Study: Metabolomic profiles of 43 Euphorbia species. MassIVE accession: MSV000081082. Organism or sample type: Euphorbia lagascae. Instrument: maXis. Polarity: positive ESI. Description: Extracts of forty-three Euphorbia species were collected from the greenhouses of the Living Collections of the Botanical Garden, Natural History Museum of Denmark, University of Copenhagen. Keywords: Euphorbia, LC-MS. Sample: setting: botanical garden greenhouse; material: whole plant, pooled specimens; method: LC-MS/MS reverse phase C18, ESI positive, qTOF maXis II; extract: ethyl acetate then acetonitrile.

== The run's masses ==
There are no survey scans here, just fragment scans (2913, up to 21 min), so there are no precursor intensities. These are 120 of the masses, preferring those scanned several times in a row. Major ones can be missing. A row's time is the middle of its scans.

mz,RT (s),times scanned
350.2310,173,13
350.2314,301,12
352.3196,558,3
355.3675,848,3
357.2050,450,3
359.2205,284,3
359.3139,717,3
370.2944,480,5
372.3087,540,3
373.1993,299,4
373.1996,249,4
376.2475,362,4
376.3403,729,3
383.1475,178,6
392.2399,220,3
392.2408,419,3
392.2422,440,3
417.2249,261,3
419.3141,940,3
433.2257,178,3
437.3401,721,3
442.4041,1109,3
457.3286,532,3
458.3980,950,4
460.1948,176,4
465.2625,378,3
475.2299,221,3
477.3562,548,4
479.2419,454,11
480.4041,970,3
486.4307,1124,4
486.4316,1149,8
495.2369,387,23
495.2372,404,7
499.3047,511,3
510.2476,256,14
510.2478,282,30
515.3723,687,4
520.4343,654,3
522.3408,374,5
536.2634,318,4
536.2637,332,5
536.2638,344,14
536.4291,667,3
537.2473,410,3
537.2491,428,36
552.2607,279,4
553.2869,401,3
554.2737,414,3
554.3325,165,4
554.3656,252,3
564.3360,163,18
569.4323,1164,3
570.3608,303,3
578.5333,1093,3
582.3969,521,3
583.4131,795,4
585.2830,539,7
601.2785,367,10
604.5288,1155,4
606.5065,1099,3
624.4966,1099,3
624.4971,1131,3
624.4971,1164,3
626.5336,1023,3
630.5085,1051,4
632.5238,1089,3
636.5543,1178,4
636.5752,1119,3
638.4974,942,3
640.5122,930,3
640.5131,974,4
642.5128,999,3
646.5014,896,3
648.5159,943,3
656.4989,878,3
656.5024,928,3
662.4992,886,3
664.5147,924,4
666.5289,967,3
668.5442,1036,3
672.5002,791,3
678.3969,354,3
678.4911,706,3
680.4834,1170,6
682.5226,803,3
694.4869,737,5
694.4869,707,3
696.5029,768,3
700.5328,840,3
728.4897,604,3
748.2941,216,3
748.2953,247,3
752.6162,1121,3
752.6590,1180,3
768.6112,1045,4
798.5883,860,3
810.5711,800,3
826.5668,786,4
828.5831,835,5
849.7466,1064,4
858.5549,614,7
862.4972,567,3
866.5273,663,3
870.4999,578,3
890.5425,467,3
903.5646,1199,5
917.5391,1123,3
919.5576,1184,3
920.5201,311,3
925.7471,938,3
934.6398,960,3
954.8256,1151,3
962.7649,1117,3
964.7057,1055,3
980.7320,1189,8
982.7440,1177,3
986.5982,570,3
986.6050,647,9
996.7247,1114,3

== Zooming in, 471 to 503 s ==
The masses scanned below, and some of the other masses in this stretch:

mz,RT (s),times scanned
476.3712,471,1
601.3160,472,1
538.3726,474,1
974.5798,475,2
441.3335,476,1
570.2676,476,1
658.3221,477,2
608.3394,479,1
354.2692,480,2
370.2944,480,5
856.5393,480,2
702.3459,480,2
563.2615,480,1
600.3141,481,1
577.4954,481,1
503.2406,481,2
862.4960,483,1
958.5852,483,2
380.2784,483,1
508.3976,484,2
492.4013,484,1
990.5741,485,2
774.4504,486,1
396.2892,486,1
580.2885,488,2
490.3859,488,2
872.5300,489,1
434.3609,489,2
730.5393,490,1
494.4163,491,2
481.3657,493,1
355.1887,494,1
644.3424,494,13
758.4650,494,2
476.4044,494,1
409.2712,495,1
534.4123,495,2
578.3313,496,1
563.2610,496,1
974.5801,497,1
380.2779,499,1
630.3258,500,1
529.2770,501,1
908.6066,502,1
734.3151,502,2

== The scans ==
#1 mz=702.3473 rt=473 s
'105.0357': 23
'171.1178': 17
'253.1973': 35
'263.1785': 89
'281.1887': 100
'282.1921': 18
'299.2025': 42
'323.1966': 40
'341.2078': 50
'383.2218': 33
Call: Ion formula C37H52NO12+; adduct and structure open.
Fragment ions: 263.1785: C20H23+; 281.1887: C20H25O+; 323.1966: C22H27O2+; 341.2078: C22H29O3+; 383.2218: C27H29NO+•

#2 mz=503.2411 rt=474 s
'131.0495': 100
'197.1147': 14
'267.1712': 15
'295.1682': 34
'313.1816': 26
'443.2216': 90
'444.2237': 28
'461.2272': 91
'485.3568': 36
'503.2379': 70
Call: Tentative composition C31H35O6+.

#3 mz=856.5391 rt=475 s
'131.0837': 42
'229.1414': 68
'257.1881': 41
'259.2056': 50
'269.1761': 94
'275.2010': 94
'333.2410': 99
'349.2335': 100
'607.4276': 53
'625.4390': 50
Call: Low-mass fragments fit 131.0837 C10H11+.

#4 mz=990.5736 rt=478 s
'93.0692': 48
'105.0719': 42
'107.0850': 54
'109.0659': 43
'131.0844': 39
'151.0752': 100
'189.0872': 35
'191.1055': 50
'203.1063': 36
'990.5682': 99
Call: Low-mass fragments fit 131.0844 C10H11+, 107.0850 C8H11+, 93.0692 C7H9+.

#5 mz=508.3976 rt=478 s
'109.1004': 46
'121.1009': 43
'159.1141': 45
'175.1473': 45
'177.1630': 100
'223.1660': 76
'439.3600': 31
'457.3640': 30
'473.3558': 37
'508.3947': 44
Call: Tentative composition C30H54NO5+.

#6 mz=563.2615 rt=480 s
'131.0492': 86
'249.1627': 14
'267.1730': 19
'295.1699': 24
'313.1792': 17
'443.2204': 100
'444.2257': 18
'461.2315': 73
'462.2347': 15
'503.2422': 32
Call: Ion formula C33H39O8+; adduct and structure open.

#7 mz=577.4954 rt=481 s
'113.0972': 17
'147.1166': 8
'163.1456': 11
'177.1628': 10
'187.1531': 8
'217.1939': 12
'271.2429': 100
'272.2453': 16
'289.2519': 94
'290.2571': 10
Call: The ion at 289.2519 would be the monomer if this is a proton-bound dimer.

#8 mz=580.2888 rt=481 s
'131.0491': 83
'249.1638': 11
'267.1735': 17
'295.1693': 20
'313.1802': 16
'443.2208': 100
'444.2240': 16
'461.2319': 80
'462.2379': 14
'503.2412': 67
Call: Ion formula C33H42NO8+; adduct and structure open.
Fragment ions: 131.0491: C9H7O+; 267.1735: C19H23O+; 313.1802: C23H23N+•; 461.2319: C32H31NO2+•; 503.2412: C31H35O6+ loss of C2H7NO2

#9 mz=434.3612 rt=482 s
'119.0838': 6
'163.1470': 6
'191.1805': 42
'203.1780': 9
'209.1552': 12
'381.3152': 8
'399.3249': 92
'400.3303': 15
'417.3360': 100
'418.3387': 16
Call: Low-mass fragments fit 163.1470 C12H19+, 119.0838 C9H11+.

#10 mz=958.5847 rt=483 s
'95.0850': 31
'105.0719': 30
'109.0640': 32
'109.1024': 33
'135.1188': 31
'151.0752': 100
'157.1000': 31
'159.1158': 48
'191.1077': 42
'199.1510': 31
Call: Low-mass fragments fit 159.1158 C12H15+, 157.1000 C12H13+, 95.0850 C7H11+.

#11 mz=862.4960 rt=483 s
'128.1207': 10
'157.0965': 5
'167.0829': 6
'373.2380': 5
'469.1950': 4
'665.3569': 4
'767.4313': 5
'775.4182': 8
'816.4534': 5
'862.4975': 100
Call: Neutral losses: C2H6O to 816.4534.

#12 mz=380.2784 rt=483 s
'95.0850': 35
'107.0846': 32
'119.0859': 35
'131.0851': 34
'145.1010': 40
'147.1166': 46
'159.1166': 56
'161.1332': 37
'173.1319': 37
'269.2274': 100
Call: C22H38NO4+; most likely C22H34O4 as [M+NH4]+. No structure assigned.

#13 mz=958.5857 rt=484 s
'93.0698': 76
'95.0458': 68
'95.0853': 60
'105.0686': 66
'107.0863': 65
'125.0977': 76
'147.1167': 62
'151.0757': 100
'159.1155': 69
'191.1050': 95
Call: Low-mass fragments fit 159.1155 C12H15+, 105.0686 C8H9+, 95.0853 C7H11+, 93.0698 C7H9+.

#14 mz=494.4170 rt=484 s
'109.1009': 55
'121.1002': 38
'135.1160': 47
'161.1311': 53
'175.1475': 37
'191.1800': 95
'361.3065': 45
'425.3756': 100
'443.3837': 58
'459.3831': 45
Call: Tentative composition C30H56NO4+.

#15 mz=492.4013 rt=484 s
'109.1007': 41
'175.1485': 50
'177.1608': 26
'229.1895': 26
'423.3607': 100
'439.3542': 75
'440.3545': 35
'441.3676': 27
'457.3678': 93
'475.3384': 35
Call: Low-mass fragments fit 109.1007 C8H13+.

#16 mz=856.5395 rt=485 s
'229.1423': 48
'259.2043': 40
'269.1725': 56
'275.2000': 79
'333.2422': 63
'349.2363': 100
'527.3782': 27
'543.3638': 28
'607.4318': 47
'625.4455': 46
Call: No annotation.

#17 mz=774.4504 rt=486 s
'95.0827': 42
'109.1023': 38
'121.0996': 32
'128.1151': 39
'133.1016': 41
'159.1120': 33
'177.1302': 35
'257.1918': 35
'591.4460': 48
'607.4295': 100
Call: Not annotated.

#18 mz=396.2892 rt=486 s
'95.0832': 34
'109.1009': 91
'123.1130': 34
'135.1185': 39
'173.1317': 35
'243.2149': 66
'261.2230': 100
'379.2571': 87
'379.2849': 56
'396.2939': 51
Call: Low-mass fragments fit 173.1317 C13H17+, 109.1009 C8H13+.

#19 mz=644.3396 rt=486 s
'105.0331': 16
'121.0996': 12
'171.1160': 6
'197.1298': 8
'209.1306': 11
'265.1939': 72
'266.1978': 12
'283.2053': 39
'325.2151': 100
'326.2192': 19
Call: C35H50NO10+; most likely C35H46O10 as [M+NH4]+. No structure assigned.
Fragment ions: 105.0331: C7H5O+; 171.1160: C13H15+; 197.1298: C15H17+; 209.1306: C16H17+; 265.1939: C20H25+; 325.2151: C22H29O2+

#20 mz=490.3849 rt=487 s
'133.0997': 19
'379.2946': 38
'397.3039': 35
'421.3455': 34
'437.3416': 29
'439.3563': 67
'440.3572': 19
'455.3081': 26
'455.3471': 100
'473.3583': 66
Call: Tentative composition C30H52NO4+. This scan alone may not settle the call.

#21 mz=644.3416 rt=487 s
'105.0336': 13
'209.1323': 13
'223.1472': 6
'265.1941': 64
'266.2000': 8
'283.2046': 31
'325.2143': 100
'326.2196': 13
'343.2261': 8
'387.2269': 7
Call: C35H50NO10+; most likely C35H46O10 as [M+NH4]+. No structure assigned.
Fragment ions: 105.0336: C7H5O+; 223.1472: C17H19+; 265.1941: C20H25+; 283.2046: C20H27O+; 325.2143: C22H29O2+; 387.2269: C27H31O2+

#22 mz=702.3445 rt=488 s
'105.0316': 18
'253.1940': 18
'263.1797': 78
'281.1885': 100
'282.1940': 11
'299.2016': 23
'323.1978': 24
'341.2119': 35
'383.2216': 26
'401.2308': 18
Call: Ion formula C37H52NO12+; adduct and structure open.
Fragment ions: 253.1940: C19H25+; 281.1885: C20H25O+; 323.1978: C22H27O2+; 341.2119: C25H27N+•; 383.2216: C27H29NO+•; 401.2308: C24H33O5+

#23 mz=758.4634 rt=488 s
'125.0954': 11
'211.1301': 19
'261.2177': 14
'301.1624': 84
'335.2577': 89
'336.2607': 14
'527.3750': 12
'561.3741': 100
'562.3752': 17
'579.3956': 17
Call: Low-mass fragments fit 125.0954 C8H13O+.

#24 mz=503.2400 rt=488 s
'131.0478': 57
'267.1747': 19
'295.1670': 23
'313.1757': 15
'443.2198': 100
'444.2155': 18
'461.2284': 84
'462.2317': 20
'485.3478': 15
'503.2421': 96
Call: Neutral losses: C2H2O to 461.2284.

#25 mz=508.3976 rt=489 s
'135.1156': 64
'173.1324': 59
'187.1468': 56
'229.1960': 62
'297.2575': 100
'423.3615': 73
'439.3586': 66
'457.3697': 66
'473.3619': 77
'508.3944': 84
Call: Tentative composition C30H54NO5+.

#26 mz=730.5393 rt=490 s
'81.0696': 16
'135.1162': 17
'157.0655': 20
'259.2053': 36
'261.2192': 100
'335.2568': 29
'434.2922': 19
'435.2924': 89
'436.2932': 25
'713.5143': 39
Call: Low-mass fragments fit 81.0696 C6H9+.

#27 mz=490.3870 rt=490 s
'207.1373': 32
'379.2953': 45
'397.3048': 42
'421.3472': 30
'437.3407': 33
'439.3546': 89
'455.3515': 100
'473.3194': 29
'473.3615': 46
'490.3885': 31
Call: Tentative composition C30H52NO4+.

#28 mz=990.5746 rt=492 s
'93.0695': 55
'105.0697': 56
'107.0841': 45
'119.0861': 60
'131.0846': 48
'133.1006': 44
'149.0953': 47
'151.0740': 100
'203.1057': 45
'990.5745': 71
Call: Low-mass fragments fit 149.0953 C10H13O+, 131.0846 C10H11+, 107.0841 C8H11+, 105.0697 C8H9+, 93.0695 C7H9+.

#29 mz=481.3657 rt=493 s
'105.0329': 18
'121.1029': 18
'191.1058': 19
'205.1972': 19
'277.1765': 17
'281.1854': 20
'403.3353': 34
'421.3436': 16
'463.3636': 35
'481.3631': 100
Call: Neutral losses: C2H4O2 to 421.3436.

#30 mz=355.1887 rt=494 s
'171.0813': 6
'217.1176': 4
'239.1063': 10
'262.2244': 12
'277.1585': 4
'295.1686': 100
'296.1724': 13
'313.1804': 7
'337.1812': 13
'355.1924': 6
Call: Tentative composition C22H27O4+.
Fragment ions: 295.1686: C20H23O2+ loss of C2H4O2

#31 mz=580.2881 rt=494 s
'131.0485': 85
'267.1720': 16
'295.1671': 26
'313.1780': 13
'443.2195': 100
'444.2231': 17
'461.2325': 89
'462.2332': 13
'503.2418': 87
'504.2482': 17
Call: Ion formula C33H42NO8+; adduct and structure open.
Fragment ions: 131.0485: C9H7O+; 267.1720: C19H23O+; 295.1671: C20H23O2+; 313.1780: C20H25O3+; 443.2195: C29H31O4+ loss of C4H11NO4; 461.2325: C32H31NO2+•; 503.2418: C31H35O6+ loss of C2H7NO2; 504.2482: C31H36O6+•

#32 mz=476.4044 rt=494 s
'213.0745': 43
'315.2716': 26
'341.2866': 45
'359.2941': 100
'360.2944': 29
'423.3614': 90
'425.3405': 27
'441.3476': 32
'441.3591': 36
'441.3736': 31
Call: Unknown.

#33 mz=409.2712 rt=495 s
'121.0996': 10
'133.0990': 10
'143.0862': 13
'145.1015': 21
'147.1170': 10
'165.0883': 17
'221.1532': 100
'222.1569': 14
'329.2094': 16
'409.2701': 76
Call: No annotation.

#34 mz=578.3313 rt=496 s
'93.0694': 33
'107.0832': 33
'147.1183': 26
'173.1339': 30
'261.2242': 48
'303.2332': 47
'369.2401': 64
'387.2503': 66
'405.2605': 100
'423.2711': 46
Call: Tentative composition C31H48NO9+.
Fragment ions: 93.0694: C7H9+; 369.2401: C24H33O3+; 387.2503: C24H35O4+ loss of C7H13NO5; 405.2605: C24H37O5+ loss of C7H11NO4; 423.2711: C24H39O6+ loss of C7H9NO3

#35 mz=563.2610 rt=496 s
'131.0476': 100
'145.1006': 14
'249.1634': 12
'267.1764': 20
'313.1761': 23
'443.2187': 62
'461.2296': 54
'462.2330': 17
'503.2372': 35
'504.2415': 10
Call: Ion formula C33H39O8+; adduct and structure open.
Fragment ions: 131.0476: C9H7O+; 145.1006: C11H13+; 313.1761: C20H25O3+; 443.2187: C29H31O4+ loss of C4H8O4; 461.2296: C29H33O5+ loss of C4H6O3; 503.2372: C31H35O6+ loss of C2H4O2

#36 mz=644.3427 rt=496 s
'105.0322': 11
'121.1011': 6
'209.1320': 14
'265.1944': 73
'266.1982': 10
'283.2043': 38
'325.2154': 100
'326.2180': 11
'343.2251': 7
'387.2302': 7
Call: C35H50NO10+; most likely C35H46O10 as [M+NH4]+. No structure assigned.
Fragment ions: 105.0322: C7H5O+; 209.1320: C16H17+; 265.1944: C20H25+; 283.2043: C20H27O+; 325.2154: C22H29O2+; 343.2251: C22H31O3+; 387.2302: C27H31O2+

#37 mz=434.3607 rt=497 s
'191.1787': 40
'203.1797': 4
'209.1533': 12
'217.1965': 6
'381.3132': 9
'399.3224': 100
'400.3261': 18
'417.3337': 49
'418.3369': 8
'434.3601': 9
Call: C27H48NO3+; most likely C27H44O3 as [M+NH4]+. No structure assigned.
Fragment ions: 191.1787: C14H23+; 381.3132: C27H41O+ loss of 2 H2O + NH3; 399.3224: C27H43O2+ loss of H2O + NH3; 417.3337: C27H45O3+ loss of NH3; 434.3601: C27H48NO3+ (precursor)

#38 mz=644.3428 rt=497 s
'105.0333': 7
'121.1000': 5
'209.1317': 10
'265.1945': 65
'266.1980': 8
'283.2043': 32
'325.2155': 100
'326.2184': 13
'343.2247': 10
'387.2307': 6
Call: C35H50NO10+; most likely C35H46O10 as [M+NH4]+. No structure assigned.
Fragment ions: 105.0333: C7H5O+; 209.1317: C16H17+; 265.1945: C20H25+; 283.2043: C20H27O+; 325.2155: C22H29O2+; 343.2247: C22H31O3+; 387.2307: C27H31O2+

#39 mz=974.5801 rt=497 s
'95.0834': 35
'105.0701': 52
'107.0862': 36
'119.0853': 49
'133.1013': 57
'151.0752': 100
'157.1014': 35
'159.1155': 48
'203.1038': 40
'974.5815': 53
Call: Low-mass fragments fit 159.1155 C12H15+, 119.0853 C9H11+.

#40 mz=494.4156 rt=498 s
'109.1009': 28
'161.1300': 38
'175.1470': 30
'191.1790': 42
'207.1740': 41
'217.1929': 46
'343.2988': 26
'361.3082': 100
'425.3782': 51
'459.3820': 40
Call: C30H56NO4+; most likely C30H52O4 as [M+NH4]+. No structure assigned.
Fragment ions: 109.1009: C8H13+; 175.1470: C13H19+; 191.1790: C14H23+; 217.1929: C16H25+; 361.3082: C24H41O2+ loss of C6H15NO2; 459.3820: C30H51O3+ loss of H2O + NH3

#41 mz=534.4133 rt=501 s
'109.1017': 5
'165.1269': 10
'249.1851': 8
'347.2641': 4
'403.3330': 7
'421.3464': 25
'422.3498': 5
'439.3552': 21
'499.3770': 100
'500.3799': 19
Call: C32H56NO5+; most likely C32H52O5 as [M+NH4]+. No structure assigned.
Fragment ions: 165.1269: C11H17O+; 403.3330: C30H43+; 439.3552: C30H47O2+; 499.3770: C32H51O4+ loss of H2O + NH3

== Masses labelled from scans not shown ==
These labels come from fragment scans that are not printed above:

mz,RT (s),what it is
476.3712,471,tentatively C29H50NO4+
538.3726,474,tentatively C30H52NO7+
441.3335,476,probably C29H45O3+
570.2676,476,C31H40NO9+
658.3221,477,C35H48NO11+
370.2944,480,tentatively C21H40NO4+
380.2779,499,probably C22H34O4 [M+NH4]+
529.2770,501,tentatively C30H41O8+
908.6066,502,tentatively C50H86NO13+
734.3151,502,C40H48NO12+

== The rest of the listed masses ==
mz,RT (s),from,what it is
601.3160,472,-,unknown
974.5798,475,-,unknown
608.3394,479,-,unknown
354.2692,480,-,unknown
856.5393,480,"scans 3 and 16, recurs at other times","unknown (perhaps background, or a peak's tail)"
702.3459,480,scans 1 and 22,C37H52NO12+
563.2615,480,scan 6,probably C33H39O8+
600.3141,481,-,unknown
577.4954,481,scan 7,unknown
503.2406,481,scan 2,tentatively C31H35O6+
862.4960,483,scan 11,unknown
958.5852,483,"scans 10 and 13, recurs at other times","unknown (perhaps background, or a peak's tail)"
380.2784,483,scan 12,probably C22H34O4 [M+NH4]+
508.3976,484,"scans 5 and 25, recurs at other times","tentatively C30H54NO5+ (perhaps background, or a peak's tail)"
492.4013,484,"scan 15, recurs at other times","unknown (perhaps background, or a peak's tail)"
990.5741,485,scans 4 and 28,unknown
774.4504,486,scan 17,unknown
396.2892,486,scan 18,unknown
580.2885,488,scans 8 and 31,C33H42NO8+
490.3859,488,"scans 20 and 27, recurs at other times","tentatively C30H52NO4+ (perhaps background, or a peak's tail)"
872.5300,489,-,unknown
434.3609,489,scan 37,probably C27H44O3 [M+NH4]+
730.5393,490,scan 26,unknown
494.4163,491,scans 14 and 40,probably C30H52O4 [M+NH4]+
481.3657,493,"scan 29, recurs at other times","unknown (perhaps background, or a peak's tail)"
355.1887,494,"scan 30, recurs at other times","tentatively C22H27O4+ (perhaps background, or a peak's tail)"
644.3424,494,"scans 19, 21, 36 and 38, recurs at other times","probably C35H46O10 [M+NH4]+ (perhaps background, or a peak's tail)"
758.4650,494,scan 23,unknown
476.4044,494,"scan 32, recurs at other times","unknown (perhaps background, or a peak's tail)"
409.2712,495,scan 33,unknown
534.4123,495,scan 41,probably C32H52O5 [M+NH4]+
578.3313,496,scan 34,tentatively C31H48NO9+
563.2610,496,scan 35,C33H39O8+
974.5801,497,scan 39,unknown
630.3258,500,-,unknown